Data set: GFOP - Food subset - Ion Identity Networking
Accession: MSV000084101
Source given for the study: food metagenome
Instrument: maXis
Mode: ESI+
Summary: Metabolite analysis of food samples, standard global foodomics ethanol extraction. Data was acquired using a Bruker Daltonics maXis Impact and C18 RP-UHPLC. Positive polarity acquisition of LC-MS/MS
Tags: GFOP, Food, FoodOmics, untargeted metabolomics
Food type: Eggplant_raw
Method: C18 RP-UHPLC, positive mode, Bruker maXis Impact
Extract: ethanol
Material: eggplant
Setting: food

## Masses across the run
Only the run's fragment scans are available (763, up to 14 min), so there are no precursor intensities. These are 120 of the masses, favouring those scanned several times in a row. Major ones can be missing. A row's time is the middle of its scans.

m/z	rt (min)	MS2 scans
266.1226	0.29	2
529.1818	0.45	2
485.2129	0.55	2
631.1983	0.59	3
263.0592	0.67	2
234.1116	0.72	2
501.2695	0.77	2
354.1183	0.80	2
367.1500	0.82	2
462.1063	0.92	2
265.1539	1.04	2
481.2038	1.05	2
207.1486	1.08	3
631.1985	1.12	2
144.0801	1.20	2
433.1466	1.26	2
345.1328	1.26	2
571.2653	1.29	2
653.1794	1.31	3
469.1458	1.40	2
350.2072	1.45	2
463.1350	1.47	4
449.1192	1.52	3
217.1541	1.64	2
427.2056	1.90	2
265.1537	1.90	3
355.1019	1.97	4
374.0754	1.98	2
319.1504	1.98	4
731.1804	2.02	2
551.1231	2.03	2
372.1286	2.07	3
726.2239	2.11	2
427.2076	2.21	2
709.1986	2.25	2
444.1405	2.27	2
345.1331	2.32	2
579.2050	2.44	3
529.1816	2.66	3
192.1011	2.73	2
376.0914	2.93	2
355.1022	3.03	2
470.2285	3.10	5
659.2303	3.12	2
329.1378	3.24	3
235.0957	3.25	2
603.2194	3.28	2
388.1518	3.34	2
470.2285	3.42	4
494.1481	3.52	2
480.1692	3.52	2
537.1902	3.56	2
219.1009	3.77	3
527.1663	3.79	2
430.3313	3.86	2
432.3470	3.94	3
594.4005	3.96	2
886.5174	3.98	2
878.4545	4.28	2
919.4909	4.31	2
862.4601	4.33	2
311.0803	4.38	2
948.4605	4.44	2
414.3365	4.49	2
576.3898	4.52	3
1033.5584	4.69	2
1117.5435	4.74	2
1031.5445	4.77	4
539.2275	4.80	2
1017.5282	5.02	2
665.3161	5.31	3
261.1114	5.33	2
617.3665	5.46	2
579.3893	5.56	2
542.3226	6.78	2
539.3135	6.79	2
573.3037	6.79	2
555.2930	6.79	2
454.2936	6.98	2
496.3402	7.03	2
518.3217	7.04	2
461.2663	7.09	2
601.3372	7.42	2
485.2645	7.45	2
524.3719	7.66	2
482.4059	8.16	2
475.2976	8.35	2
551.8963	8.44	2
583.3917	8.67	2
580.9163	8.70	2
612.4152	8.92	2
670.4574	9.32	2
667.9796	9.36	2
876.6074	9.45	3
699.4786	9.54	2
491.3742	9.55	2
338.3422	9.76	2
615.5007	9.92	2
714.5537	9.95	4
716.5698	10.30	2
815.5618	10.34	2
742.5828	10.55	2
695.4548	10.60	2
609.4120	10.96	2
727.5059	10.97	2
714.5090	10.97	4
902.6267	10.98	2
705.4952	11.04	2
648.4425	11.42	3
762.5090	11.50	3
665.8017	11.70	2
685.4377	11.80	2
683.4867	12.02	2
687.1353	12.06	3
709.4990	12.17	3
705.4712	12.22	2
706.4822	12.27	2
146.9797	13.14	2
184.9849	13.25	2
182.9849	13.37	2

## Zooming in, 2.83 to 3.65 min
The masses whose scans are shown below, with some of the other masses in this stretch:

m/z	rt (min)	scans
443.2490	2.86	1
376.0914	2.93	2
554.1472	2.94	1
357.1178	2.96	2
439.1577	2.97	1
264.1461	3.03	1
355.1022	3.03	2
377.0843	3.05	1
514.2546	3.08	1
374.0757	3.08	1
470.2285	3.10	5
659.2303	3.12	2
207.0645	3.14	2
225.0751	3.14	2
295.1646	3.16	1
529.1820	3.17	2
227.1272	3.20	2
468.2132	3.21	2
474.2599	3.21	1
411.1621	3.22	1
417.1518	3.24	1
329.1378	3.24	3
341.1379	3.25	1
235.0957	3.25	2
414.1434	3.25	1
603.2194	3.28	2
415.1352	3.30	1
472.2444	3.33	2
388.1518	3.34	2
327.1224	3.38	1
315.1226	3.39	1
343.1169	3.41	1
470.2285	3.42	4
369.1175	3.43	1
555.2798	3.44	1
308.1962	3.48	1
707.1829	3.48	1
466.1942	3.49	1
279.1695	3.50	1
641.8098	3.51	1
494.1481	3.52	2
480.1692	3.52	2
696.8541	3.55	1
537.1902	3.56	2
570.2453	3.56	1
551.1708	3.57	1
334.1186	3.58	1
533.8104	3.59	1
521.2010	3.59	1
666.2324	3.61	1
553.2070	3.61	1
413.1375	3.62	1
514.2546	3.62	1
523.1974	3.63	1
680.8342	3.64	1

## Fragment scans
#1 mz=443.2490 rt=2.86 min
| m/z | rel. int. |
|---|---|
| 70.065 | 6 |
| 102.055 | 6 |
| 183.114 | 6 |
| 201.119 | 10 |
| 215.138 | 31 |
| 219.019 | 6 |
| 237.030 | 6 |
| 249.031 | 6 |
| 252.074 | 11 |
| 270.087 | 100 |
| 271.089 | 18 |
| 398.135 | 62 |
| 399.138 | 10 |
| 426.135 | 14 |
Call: By mass alone: 102.055 C4H8NO2+, 70.065 C4H8N+.

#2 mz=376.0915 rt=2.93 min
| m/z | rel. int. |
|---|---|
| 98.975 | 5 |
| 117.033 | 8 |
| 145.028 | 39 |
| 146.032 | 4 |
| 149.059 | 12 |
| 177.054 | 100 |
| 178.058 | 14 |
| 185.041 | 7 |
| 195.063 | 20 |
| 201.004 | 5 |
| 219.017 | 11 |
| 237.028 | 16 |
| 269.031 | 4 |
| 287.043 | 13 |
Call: Not annotated.

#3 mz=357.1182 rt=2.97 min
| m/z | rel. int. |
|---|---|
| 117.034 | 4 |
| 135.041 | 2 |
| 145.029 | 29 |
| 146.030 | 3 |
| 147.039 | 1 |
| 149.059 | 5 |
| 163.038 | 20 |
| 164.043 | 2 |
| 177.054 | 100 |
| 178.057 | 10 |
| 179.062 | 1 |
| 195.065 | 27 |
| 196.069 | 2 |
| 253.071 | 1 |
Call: Precursor loses C6H10O5 to 195.065, C6H12O6 to 177.054. Candidate ion formulas, none certain: C17H17N4O5+ 0.16. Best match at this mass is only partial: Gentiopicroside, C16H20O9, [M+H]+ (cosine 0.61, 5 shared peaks).

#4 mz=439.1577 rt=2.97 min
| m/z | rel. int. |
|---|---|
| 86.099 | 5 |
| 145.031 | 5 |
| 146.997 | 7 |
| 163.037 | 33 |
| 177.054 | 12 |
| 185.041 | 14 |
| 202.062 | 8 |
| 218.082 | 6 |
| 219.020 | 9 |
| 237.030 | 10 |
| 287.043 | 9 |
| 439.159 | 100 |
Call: Ion C19H28NaO10+, likely [M+Na]+ of C19H28O10; structure open. A better scan would help confirm this. (p = 0.88).
Chance of each structure for C19H28O10 [M+Na]+:
  COc1cc(C=CCO)ccc1OC(CO)COC1OC(CO)C(O)C(O)C1O (26%)
  none of these (74%)
Annotated peaks:
  185.041 C6H10NaO5+
  439.159 C19H28NaO10+ precursor

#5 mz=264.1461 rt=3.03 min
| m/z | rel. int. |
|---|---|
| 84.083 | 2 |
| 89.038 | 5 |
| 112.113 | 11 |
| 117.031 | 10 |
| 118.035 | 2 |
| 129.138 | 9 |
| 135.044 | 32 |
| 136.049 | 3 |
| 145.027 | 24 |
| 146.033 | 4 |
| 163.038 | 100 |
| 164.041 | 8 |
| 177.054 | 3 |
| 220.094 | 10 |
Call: Candidate ion formulas, none certain: C12H18N5O2+ 0.56. Assuming C12H18N5O2+: assigned ions: 135.044 C8H7O2+, 112.113 C7H14N+, 89.038 C7H5+.

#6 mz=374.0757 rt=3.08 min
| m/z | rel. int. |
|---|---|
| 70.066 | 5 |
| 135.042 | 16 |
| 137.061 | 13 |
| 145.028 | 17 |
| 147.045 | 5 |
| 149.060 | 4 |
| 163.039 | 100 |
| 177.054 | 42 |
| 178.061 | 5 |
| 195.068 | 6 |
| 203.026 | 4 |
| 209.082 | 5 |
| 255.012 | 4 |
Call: Candidate ion formulas, none certain: C13H17N3O8P+ 0.33.

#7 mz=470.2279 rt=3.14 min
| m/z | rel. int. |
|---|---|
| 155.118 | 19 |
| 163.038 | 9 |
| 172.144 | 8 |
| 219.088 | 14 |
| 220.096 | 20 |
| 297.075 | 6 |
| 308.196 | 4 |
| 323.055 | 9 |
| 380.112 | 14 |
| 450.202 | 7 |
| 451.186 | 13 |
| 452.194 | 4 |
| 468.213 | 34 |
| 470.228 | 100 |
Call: Ion C25H32N3O6+, likely [M+H]+ of C25H31N3O6; structure open. A better scan would help confirm this. (p = 0.90).
Annotated peaks:
  155.118 C8H15N2O+
  163.038 C9H7O3+
  172.144 C8H18N3O+
  220.096 C12H14NO3+
  297.075 C17H13O5+
  308.196 C16H26N3O3+
  470.228 C25H32N3O6+ precursor

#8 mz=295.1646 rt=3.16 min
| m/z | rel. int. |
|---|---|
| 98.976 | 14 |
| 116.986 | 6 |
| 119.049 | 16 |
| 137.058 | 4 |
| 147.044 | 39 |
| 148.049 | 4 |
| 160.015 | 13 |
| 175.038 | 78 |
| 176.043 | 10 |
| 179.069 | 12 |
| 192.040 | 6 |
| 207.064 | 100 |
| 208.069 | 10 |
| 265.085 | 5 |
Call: Likely Sinapoylputrescine, COc1cc(C=CC(=O)NCCCCN)cc(OC)c1O (C15H22N2O4, [M+H]+). (p = 0.75).
Chance of each structure for C15H22N2O4 [M+H]+:
  Sinapoylputrescine, COc1cc(C=CC(=O)NCCCCN)cc(OC)c1O (75%)
  none of these (25%)
Annotated peaks:
  119.049 C8H7O+
  137.058 C8H9O2+
  147.044 C9H7O2+ coumaroyl acylium
  179.069 C10H11O3+
  207.064 C11H11O4+ loss of C4H12N2

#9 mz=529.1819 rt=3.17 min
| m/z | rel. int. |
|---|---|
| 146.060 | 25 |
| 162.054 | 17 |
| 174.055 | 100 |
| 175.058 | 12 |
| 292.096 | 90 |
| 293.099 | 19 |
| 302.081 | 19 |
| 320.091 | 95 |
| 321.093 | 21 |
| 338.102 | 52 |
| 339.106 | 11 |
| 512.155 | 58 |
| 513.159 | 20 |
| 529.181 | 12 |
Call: Precursor loses NH3 to 512.155. Candidate ion formulas, none certain: C26H29N2O10+ 0.33.

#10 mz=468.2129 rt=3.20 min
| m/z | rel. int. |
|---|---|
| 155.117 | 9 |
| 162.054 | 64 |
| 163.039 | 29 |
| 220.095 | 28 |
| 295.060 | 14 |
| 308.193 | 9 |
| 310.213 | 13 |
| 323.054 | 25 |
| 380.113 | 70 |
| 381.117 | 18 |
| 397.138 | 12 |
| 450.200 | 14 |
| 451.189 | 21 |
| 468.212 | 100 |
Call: Precursor loses NH3 to 451.189, H2O to 450.200. Candidate ion formulas, none certain: C25H30N3O6+ 0.79. Top candidate: [M+H]+ of C25H29N3O6. Assuming C25H30N3O6+: fragments: 451.189 C25H27N2O6+, 450.200 C25H28N3O5+, 397.138 C21H21N2O6+, 380.113 C21H18NO6+, 323.054 C18H11O6+, 295.060 C17H11O5+, 163.039 C9H7O3+, 162.054 C9H8NO2+, 155.117 C8H15N2O+.

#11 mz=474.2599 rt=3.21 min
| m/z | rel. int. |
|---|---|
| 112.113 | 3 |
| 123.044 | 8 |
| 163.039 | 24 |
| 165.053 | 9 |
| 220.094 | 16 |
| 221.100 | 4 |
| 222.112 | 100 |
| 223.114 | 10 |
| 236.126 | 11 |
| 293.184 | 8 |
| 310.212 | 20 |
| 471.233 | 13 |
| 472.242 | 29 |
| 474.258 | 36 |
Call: Tentatively Di-dihydrocaffeoyl spermidine, O=C(CCc1ccc(O)c(O)c1)NCCCCNCCCNC(=O)CCc1ccc(O)c(O)c1 (C25H35N3O6, [M+H]+). (p = 0.64). Class: Phenols.
Chance of each structure for C25H35N3O6 [M+H]+:
  Di-dihydrocaffeoyl spermidine, O=C(CCc1ccc(O)c(O)c1)NCCCCNCCCNC(=O)CCc1ccc(O)c(O)c1 (64%)
  NCCCCN(CCCNC(=O)CCc1ccc(O)c(O)c1)C(=O)CCc1ccc(O)c(O)c1 (17%)
  NCCCN(CCCCNC(=O)CCc1ccc(O)c(O)c1)C(=O)CCc1ccc(O)c(O)c1 (10%)
  NCCCNCCCCN(C(=O)CCc1ccc(O)c(O)c1)C(=O)CCc1ccc(O)c(O)c1 (7%)
  none of these (2%)
Annotated peaks:
  123.044 C7H7O2+
  163.039 C9H7O3+
  222.112 C12H16NO3+
  293.184 C16H25N2O3+
  474.258 C25H36N3O6+ precursor

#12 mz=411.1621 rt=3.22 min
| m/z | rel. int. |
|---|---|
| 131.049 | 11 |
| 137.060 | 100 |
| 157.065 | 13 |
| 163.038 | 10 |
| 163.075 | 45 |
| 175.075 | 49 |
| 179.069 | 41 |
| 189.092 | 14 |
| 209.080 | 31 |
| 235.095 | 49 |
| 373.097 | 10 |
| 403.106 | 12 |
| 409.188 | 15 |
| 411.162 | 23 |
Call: Ion C18H28NaO9+, likely [M+Na]+ of C18H28O9; structure open. A better scan would help confirm this. (p = 0.81).
Chance of each structure for C18H28O9 [M+Na]+:
  beta-Glucopyranosyl-11-hydroxyjasmonic acid, CC(C=CCC1C(=O)CCC1CC(=O)O)OC1OC(CO)C(O)C(O)C1O (8%)
  CC=CC(CC1C(=O)CCC1CC(=O)O)OC1OC(CO)C(O)C(O)C1O (6%)
  none of these (86%)
Annotated peaks:
  131.049 C9H7O+
  137.060 C8H9O2+
  157.065 C11H9O+
  189.092 C12H13O2+
  411.162 C18H28NaO9+ precursor

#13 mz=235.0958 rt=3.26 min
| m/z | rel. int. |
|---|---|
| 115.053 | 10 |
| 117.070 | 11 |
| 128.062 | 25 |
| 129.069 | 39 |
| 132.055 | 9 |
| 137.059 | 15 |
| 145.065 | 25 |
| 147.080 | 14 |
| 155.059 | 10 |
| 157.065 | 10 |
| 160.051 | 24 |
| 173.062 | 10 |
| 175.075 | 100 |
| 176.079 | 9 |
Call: The ion is C13H15O4+. (p = 0.99).
Annotated peaks:
  115.053 C9H7+
  117.070 C9H9+
  129.069 C10H9+
  137.059 C8H9O2+ loss of C5H6O2
  145.065 C10H9O+ loss of C3H6O3
  147.080 C10H11O+ loss of C3H4O3
  157.065 C11H9O+ loss of C2H6O3
  175.075 C11H11O2+ loss of C2H4O2

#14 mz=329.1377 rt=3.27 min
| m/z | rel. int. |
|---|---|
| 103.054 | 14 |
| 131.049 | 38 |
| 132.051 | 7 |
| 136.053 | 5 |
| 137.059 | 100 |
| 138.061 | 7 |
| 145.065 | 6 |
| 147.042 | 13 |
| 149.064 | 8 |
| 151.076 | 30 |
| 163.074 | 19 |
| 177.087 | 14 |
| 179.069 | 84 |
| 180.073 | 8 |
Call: The ion is C19H21O5+. (p = 1.00).
Annotated peaks:
  103.054 C8H7+
  131.049 C9H7O+
  137.059 C8H9O2+
  145.065 C10H9O+
  147.042 C9H7O2+
  151.076 C9H11O2+
  163.074 C10H11O2+
  179.069 C10H11O3+

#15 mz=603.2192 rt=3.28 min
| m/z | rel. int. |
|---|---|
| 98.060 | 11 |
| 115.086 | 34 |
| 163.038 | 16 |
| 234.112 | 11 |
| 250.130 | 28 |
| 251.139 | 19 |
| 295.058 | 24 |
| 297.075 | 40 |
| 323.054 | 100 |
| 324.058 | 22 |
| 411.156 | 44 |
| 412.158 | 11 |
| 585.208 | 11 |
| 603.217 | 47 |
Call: Best ion formula, uncertain: C29H35N2O12+. (p = 0.70).
Annotated peaks:
  98.060 C5H8NO+
  115.086 C5H11N2O+
  163.038 C9H7O3+
  234.112 C13H16NO3+
  251.139 C13H19N2O3+
  585.208 C29H33N2O11+ loss of H2O
  603.217 C29H35N2O12+ precursor

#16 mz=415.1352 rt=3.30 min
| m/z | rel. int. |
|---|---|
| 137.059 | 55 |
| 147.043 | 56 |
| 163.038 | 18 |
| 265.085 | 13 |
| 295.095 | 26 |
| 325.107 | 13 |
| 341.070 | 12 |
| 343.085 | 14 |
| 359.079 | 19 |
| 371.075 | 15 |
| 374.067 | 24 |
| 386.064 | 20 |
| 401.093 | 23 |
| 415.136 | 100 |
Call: Tentatively 2,3-dihydroxypropyl benzoate, O=C(OCC(O)CO)c1ccccc1 (C10H12O4, [2M+Na]+). This ion alone may not settle the call. (p = 0.51).
Annotated peaks:
  137.059 C8H9O2+
  371.075 C17H16NaO8+ loss of C3H8
  415.136 C20H24NaO8+ precursor

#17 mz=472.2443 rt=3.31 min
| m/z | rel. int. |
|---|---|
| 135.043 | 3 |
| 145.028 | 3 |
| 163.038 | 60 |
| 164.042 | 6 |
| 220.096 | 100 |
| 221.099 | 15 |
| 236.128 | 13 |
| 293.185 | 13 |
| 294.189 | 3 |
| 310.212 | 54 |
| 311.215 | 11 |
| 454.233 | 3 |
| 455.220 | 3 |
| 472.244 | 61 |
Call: Tentatively O=C(C=Cc1ccc(O)c(O)c1)NCCCNCCCCNC(=O)CCc1ccc(O)c(O)c1 (C25H33N3O6, [M+H]+). (p = 0.64). Class: Phenols.
Chance of each structure for C25H33N3O6 [M+H]+:
  O=C(C=Cc1ccc(O)c(O)c1)NCCCNCCCCNC(=O)CCc1ccc(O)c(O)c1 (64%)
  none of these (36%)
Annotated peaks:
  163.038 C9H7O3+
  220.096 C12H14NO3+
  236.128 C13H18NO3+
  293.185 C16H25N2O3+
  310.212 C16H28N3O3+
  472.244 C25H34N3O6+ precursor

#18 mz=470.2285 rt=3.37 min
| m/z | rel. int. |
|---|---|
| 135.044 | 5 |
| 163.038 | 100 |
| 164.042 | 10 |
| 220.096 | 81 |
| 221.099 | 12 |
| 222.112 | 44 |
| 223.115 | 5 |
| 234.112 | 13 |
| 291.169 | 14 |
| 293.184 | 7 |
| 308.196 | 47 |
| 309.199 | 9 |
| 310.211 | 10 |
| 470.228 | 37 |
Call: [M+H]+ of C25H31N3O6. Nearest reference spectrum Di-caffeoyl-spermidine, Oc1ccc(C=CC(=O)NCCCCNCCCNC(=O)C=Cc2ccc(O)c(O)c2)cc1O; the fit is partial, so an isomer is as likely.
Annotated peaks:
  163.038 C9H7O3+
  220.096 C12H14NO3+
  234.112 C13H16NO3+
  291.169 C16H23N2O3+
  308.196 C16H26N3O3+
  470.228 C25H32N3O6+ precursor

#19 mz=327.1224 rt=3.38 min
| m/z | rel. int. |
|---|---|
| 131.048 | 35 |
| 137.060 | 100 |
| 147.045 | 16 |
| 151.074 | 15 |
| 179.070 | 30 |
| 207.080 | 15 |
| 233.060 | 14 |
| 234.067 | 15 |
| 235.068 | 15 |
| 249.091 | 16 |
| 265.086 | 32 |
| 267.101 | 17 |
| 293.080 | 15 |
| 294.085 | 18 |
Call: Best ion formula, uncertain: C19H19O5+. (p = 0.56).
Annotated peaks:
  131.048 C9H7O+
  137.060 C8H9O2+
  147.045 C9H7O2+
  151.074 C9H11O2+
  179.070 C10H11O3+
  207.080 C15H11O+
  233.060 C16H9O2+
  249.091 C17H13O2+ loss of C2H6O3
  265.086 C17H13O3+ loss of C2H6O2
  267.101 C17H15O3+ loss of C2H4O2
  293.080 C18H13O4+

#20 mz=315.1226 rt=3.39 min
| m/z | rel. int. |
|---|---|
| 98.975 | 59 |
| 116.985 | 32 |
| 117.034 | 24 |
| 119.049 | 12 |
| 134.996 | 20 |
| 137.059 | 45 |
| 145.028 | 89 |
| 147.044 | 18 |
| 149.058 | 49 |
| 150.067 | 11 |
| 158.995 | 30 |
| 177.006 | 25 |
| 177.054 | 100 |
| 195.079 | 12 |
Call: Ion C18H19O5+, likely [M+H]+ of C18H18O5; structure open. (p = 0.71).
Chance of each structure for C18H18O5 [M+H]+:
  COc1ccc(C=CC(=O)c2ccc(OC)c(OC)c2)cc1O (4%)
  COc1cc(C=CC(=O)c2ccc(OC)c(OC)c2)ccc1O (4%)
  COc1cc(C=CC(=O)OCCOc2ccccc2)ccc1O (3%)
  none of these (89%)
Annotated peaks:
  117.034 C8H5O+
  119.049 C8H7O+
  137.059 C8H9O2+
  145.028 C9H5O2+
  147.044 C9H7O2+
  149.058 C9H9O2+
  177.054 C10H9O3+
  195.079 C14H11O+

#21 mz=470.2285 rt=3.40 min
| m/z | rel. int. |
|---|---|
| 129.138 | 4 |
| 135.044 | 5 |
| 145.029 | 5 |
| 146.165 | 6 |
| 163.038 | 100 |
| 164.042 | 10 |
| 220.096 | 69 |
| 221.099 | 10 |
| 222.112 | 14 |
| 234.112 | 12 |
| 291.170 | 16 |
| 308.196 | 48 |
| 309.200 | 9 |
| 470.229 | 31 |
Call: [M+H]+, C25H31N3O6, c1c(C=CC(=O)NCCCCNCCCNC(=O)C=Cc2ccc(O)c(O)c2)ccc(O)c1O, Di-caffeoyl-spermidine [level 2].
Annotated peaks:
  129.138 C7H17N2+
  146.165 C7H20N3+
  163.038 C9H7O3+ caffeoyl acylium
  220.096 C12H14NO3+
  234.112 C13H16NO3+
  291.170 C16H23N2O3+
  308.196 C16H26N3O3+
  470.229 C25H32N3O6+ precursor

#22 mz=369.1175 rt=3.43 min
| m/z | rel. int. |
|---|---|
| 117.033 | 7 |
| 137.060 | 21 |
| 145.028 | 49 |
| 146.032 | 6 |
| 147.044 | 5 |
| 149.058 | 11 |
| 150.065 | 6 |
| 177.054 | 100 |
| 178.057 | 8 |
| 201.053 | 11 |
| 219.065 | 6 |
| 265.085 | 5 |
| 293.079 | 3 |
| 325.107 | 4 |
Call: Ion C17H21O9+, likely [M+H]+ of C17H20O9; structure open. (p = 0.92).
Chance of each structure for C17H20O9 [M+H]+:
  COc1cc(C=CC(=O)C2(O)C(O)CC(O)(C(=O)O)CC2O)ccc1O (10%)
  3-O-Feruloylquinic acid, COc1cc(C=CC(=O)OC2CC(O)(C(=O)O)CC(O)C2O)ccc1O (9%)
  COc1cc(C=CC(=O)C2(O)CC(O)(C(=O)O)CC(O)C2O)ccc1O (6%)
  COC(=O)C1OCC(OC(=O)C=Cc2ccc(O)c(OC)c2)C(O)C1O (5%)
  COc1cc(C=CC(=O)C2C(O)C(O)C(O)CC2(O)C(=O)O)ccc1O (3%)
  none of these (67%)
Annotated peaks:
  117.033 C8H5O+
  137.060 C8H9O2+
  145.028 C9H5O2+
  147.044 C9H7O2+
  149.058 C9H9O2+
  177.054 C10H9O3+
  201.053 C12H9O3+
  219.065 C12H11O4+

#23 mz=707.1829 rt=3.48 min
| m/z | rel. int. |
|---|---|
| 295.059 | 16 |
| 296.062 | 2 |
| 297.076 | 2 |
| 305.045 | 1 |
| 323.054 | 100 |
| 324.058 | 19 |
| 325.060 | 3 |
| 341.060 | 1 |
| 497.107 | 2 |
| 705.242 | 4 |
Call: Ion C32H35O18+, likely [M+H]+ of C32H34O18; structure open. (p = 0.80).
Chance of each structure for C32H34O18 [M+H]+:
  O=C(C=Cc1cc(O)c2c(c1)C(C(=O)OC1CC(O)(C(=O)O)CC(O)C1O)C(c1ccc(O)c(O)c1)O2)OC1CC(O)(C(=O)O)CC(O)C1O (15%)
  O=C(OC1CC(O)(C(=O)O)CC(O)C1O)C1=Cc2cc(O)c(O)cc2C(c2ccc(O)c(O)c2)C1C(=O)OC1CC(O)(C(=O)O)CC(O)C1O (14%)
  O=C(C=Cc1cc(O)c(O)c(-c2cc(C=CC(=O)OC3CC(O)(C(=O)O)CC(O)C3O)cc(O)c2O)c1)OC1CC(O)(C(=O)O)CC(O)C1O (9%)
  O=C(C=Cc1ccc(O)c2c1C(C(=O)OC1CC(O)(C(=O)O)CC(O)C1O)C(c1ccc(O)c(O)c1)O2)OC1CC(O)(C(=O)O)CC(O)C1O (7%)
  O=C(C=Cc1cc(O)c(O)cc1-c1cc(O)c(O)cc1C=CC(=O)OC1CC(O)(C(=O)O)CC(O)C1O)OC1CC(O)(C(=O)O)CC(O)C1O (7%)
  none of these (48%)
Annotated peaks:
  295.059 C17H11O5+
  323.054 C18H11O6+

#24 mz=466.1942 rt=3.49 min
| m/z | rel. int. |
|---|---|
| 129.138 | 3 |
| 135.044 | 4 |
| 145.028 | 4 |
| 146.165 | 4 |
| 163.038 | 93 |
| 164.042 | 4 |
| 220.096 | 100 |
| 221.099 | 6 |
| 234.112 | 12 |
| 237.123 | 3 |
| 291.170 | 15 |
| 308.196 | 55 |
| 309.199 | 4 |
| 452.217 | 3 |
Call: Best ion formula, uncertain: C25H28N3O6+. (p = 0.77).
Annotated peaks:
  135.044 C8H7O2+
  145.028 C9H5O2+
  163.038 C9H7O3+
  220.096 C12H14NO3+
  234.112 C13H16NO3+
  291.170 C16H23N2O3+

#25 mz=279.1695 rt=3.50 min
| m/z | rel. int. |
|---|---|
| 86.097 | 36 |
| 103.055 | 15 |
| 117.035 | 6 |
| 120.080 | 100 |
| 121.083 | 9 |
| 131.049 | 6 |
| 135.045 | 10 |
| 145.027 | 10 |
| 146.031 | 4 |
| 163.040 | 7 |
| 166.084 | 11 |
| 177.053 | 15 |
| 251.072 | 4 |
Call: Tentatively H-Phe-Leu-OH, CC(C)CC(NC(=O)C(N)Cc1ccccc1)C(=O)O or a related isomer (C15H22N2O3, [M+H]+). (p = 0.53). Class: Carboxylic acids and derivatives.
Annotated peaks:
  86.097 C5H12N+
  103.055 C8H7+
  120.080 C8H10N+
  131.049 C9H7O+
  135.045 C8H7O2+
  145.027 C9H5O2+
  163.040 C9H7O3+
  166.084 C9H12NO2+
  177.053 C10H9O3+

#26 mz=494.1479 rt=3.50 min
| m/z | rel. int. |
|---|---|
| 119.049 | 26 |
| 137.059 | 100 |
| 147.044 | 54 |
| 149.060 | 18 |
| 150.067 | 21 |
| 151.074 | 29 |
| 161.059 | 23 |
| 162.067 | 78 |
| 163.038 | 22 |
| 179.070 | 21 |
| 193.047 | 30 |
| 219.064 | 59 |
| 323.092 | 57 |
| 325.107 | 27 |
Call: Ion C23H28NO9S+, likely [M+H]+ of C23H27NO9S; structure open. (p = 0.70).
Annotated peaks:
  119.049 C8H7O+
  137.059 C8H9O2+
  147.044 C9H7O2+
  149.060 C9H9O2+
  151.074 C9H11O2+
  161.059 C10H9O2+
  163.038 C9H7O3+
  179.070 C10H11O3+
  193.047 C10H9O4+
  219.064 C12H11O4+

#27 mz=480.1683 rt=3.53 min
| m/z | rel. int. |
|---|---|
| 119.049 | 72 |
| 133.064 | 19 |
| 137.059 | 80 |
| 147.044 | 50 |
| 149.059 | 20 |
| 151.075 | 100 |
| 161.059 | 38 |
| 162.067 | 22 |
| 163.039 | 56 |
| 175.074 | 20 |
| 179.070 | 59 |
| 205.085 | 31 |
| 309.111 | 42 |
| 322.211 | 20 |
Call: Ion C23H30NO8S+, likely [M+H]+ of C23H29NO8S; structure open. (p = 0.76).
Chance of each structure for C23H29NO8S [M+H]+:
  COc1cc(C(SCC(N)C(=O)O)C(CO)Oc2ccc(C=CCO)cc2OC)ccc1O (in silico) (16%)
  none of these (84%)
Annotated peaks:
  119.049 C8H7O+
  133.064 C9H9O+
  137.059 C8H9O2+
  147.044 C9H7O2+
  149.059 C9H9O2+
  151.075 C9H11O2+
  161.059 C10H9O2+
  163.039 C9H7O3+
  175.074 C11H11O2+
  179.070 C10H11O3+
  205.085 C12H13O3+
  309.111 C19H17O4+

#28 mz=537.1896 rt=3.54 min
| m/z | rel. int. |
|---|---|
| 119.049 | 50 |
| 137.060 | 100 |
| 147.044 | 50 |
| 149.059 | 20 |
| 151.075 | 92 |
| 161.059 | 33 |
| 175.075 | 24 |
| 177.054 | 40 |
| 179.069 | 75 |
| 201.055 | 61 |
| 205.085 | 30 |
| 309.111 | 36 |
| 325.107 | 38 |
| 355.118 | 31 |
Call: Candidate ion formulas, none certain: C33H29O7+ 0.14.

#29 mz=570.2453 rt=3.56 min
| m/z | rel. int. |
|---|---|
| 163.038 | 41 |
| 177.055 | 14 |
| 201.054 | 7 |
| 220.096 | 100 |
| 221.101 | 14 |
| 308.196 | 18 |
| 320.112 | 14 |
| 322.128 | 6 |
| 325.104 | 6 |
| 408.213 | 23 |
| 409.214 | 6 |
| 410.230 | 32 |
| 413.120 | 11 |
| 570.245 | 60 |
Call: Best ion formula, uncertain: C29H36N3O9+. (p = 0.77).
Annotated peaks:
  163.038 C9H7O3+
  177.055 C10H9O3+
  201.054 C12H9O3+
  220.096 C12H14NO3+
  308.196 C16H26N3O3+
  413.120 C22H21O8+
  570.245 C29H36N3O9+ precursor

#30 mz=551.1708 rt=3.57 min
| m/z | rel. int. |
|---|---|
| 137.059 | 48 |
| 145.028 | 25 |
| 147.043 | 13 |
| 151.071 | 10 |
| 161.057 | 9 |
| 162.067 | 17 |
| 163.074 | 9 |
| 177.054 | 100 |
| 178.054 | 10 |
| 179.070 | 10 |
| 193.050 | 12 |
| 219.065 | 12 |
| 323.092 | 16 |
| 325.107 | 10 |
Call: Candidate ion formulas, none certain: C21H31N2O15+ 0.16.

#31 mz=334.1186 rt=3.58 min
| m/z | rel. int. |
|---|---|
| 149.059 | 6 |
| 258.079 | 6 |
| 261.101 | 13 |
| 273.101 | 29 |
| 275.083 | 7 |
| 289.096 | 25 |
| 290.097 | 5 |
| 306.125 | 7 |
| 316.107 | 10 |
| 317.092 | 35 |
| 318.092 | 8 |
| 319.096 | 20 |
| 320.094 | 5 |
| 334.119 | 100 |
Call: Best ion formula, uncertain: C19H16N3O3+. (p = 0.56).
Annotated peaks:
  149.059 C9H9O2+
  261.101 C17H13N2O+ loss of C2H3NO2
  273.101 C18H13N2O+ loss of CH3NO2
  275.083 C17H11N2O2+ loss of C2H5NO
  289.096 C18H13N2O2+ loss of CH3NO
  306.125 C18H16N3O2+ loss of CO
  316.107 C19H14N3O2+ loss of H2O
  317.092 C19H13N2O3+ loss of NH3
  334.119 C19H16N3O3+ precursor

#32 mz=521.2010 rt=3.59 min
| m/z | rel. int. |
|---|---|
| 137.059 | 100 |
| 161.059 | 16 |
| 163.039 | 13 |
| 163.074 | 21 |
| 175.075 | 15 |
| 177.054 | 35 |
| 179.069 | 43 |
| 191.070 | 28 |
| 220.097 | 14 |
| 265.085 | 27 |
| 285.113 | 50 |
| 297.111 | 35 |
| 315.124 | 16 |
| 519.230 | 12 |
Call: Best ion formula, uncertain: C26H33O11+. (p = 0.56).
Annotated peaks:
  137.059 C8H9O2+
  161.059 C10H9O2+
  163.039 C9H7O3+
  163.074 C10H11O2+
  175.075 C11H11O2+
  177.054 C10H9O3+
  179.069 C10H11O3+
  191.070 C11H11O3+
  265.085 C17H13O3+
  285.113 C17H17O4+
  297.111 C18H17O4+

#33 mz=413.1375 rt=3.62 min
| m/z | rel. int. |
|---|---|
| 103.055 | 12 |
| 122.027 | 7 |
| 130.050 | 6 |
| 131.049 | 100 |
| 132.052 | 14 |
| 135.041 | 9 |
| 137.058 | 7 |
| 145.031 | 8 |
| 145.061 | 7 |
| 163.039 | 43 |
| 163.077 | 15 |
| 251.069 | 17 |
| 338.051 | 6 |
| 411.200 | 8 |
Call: Ion C18H25N2O7S+, likely [M+H]+ of C18H24N2O7S; structure open. (p = 0.93). Class: Carboxylic acids and derivatives.
Chance of each structure for C18H24N2O7S [M+H]+:
  COc1cc(C=CCSCC(NC(=O)CCC(N)C(=O)O)C(=O)O)ccc1O (17%)
  COc1cc(C=CCNC(CCC(=O)NC(CS)C(=O)O)C(=O)O)ccc1O (8%)
  none of these (75%)
Annotated peaks:
  103.055 C8H7+
  122.027 C3H8NO2S+
  130.050 C5H8NO3+
  131.049 C9H7O+
  135.041 C3H7N2O4+
  137.058 C8H9O2+
  145.031 C6H9O2S+
  145.061 C5H9N2O3+
  163.039 C9H7O3+
  163.077 C7H15O2S+

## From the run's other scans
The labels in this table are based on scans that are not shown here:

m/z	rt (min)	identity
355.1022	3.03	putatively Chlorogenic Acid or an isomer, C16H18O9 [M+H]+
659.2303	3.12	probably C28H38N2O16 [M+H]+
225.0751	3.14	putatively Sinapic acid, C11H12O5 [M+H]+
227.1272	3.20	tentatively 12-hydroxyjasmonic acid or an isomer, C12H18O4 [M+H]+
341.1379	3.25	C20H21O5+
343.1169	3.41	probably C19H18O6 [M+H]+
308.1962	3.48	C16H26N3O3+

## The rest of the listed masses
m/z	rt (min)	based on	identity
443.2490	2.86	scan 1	unknown
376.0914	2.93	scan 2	unknown
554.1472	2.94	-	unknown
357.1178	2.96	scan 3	unknown
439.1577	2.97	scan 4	probably C19H28O10 [M+Na]+
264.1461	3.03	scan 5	unknown
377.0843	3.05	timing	probably [M+Na]+ of the molecule that gives 355.1022 (putatively Chlorogenic Acid or an isomer)
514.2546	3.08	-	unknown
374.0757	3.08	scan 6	unknown
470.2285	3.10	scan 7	probably C25H31N3O6 [M+H]+
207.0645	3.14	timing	probably [M+H-H2O]+ of the molecule that gives 225.0751 (putatively Sinapic acid)
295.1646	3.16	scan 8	likely Sinapoylputrescine, C15H22N2O4 [M+H]+
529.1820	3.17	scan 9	unknown
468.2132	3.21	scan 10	unknown
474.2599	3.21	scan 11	tentatively Di-dihydrocaffeoyl spermidine, C25H35N3O6 [M+H]+
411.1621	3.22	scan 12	probably C18H28O9 [M+Na]+
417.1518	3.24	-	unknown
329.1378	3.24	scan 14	C19H21O5+
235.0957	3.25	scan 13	C13H15O4+
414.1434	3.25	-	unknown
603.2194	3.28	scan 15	tentatively C29H35N2O12+
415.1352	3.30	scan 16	tentatively 2,3-dihydroxypropyl benzoate, C10H12O4 [2M+Na]+
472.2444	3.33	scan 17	tentatively O=C(C=Cc1ccc(O)c(O)c1)NCCCNCCCCNC(=O)CCc1ccc(O)c(O)c1, C25H33N3O6 [M+H]+
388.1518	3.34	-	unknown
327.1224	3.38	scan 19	tentatively C19H19O5+
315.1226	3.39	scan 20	probably C18H18O5 [M+H]+
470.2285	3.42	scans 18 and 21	putatively Di-caffeoyl-spermidine, C25H31N3O6 [M+H]+
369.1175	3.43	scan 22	probably C17H20O9 [M+H]+
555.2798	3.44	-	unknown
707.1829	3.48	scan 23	probably C32H34O18 [M+H]+
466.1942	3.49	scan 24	tentatively C25H28N3O6+
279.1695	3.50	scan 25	tentatively H-Phe-Leu-OH or an isomer, C15H22N2O3 [M+H]+
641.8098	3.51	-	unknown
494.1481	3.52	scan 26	probably C23H27NO9S [M+H]+
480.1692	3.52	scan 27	probably C23H29NO8S [M+H]+
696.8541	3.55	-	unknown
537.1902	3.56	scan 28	unknown
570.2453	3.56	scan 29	tentatively C29H36N3O9+
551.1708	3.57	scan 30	unknown
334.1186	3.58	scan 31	tentatively C19H16N3O3+
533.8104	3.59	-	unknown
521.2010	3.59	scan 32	tentatively C26H33O11+
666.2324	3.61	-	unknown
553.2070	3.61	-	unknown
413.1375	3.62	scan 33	probably C18H24N2O7S [M+H]+
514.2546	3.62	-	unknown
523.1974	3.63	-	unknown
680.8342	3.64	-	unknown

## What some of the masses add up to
- At 3.03 min, 2 masses probably come from one molecule, putatively Chlorogenic Acid or an isomer (C16H18O9): 355.1022 [M+H]+ and 377.0843 [M+Na]+.
- At 3.14 min, 2 masses probably come from one molecule, putatively Sinapic acid (C11H12O5): 225.0751 [M+H]+ and 207.0645 [M+H-H2O]+.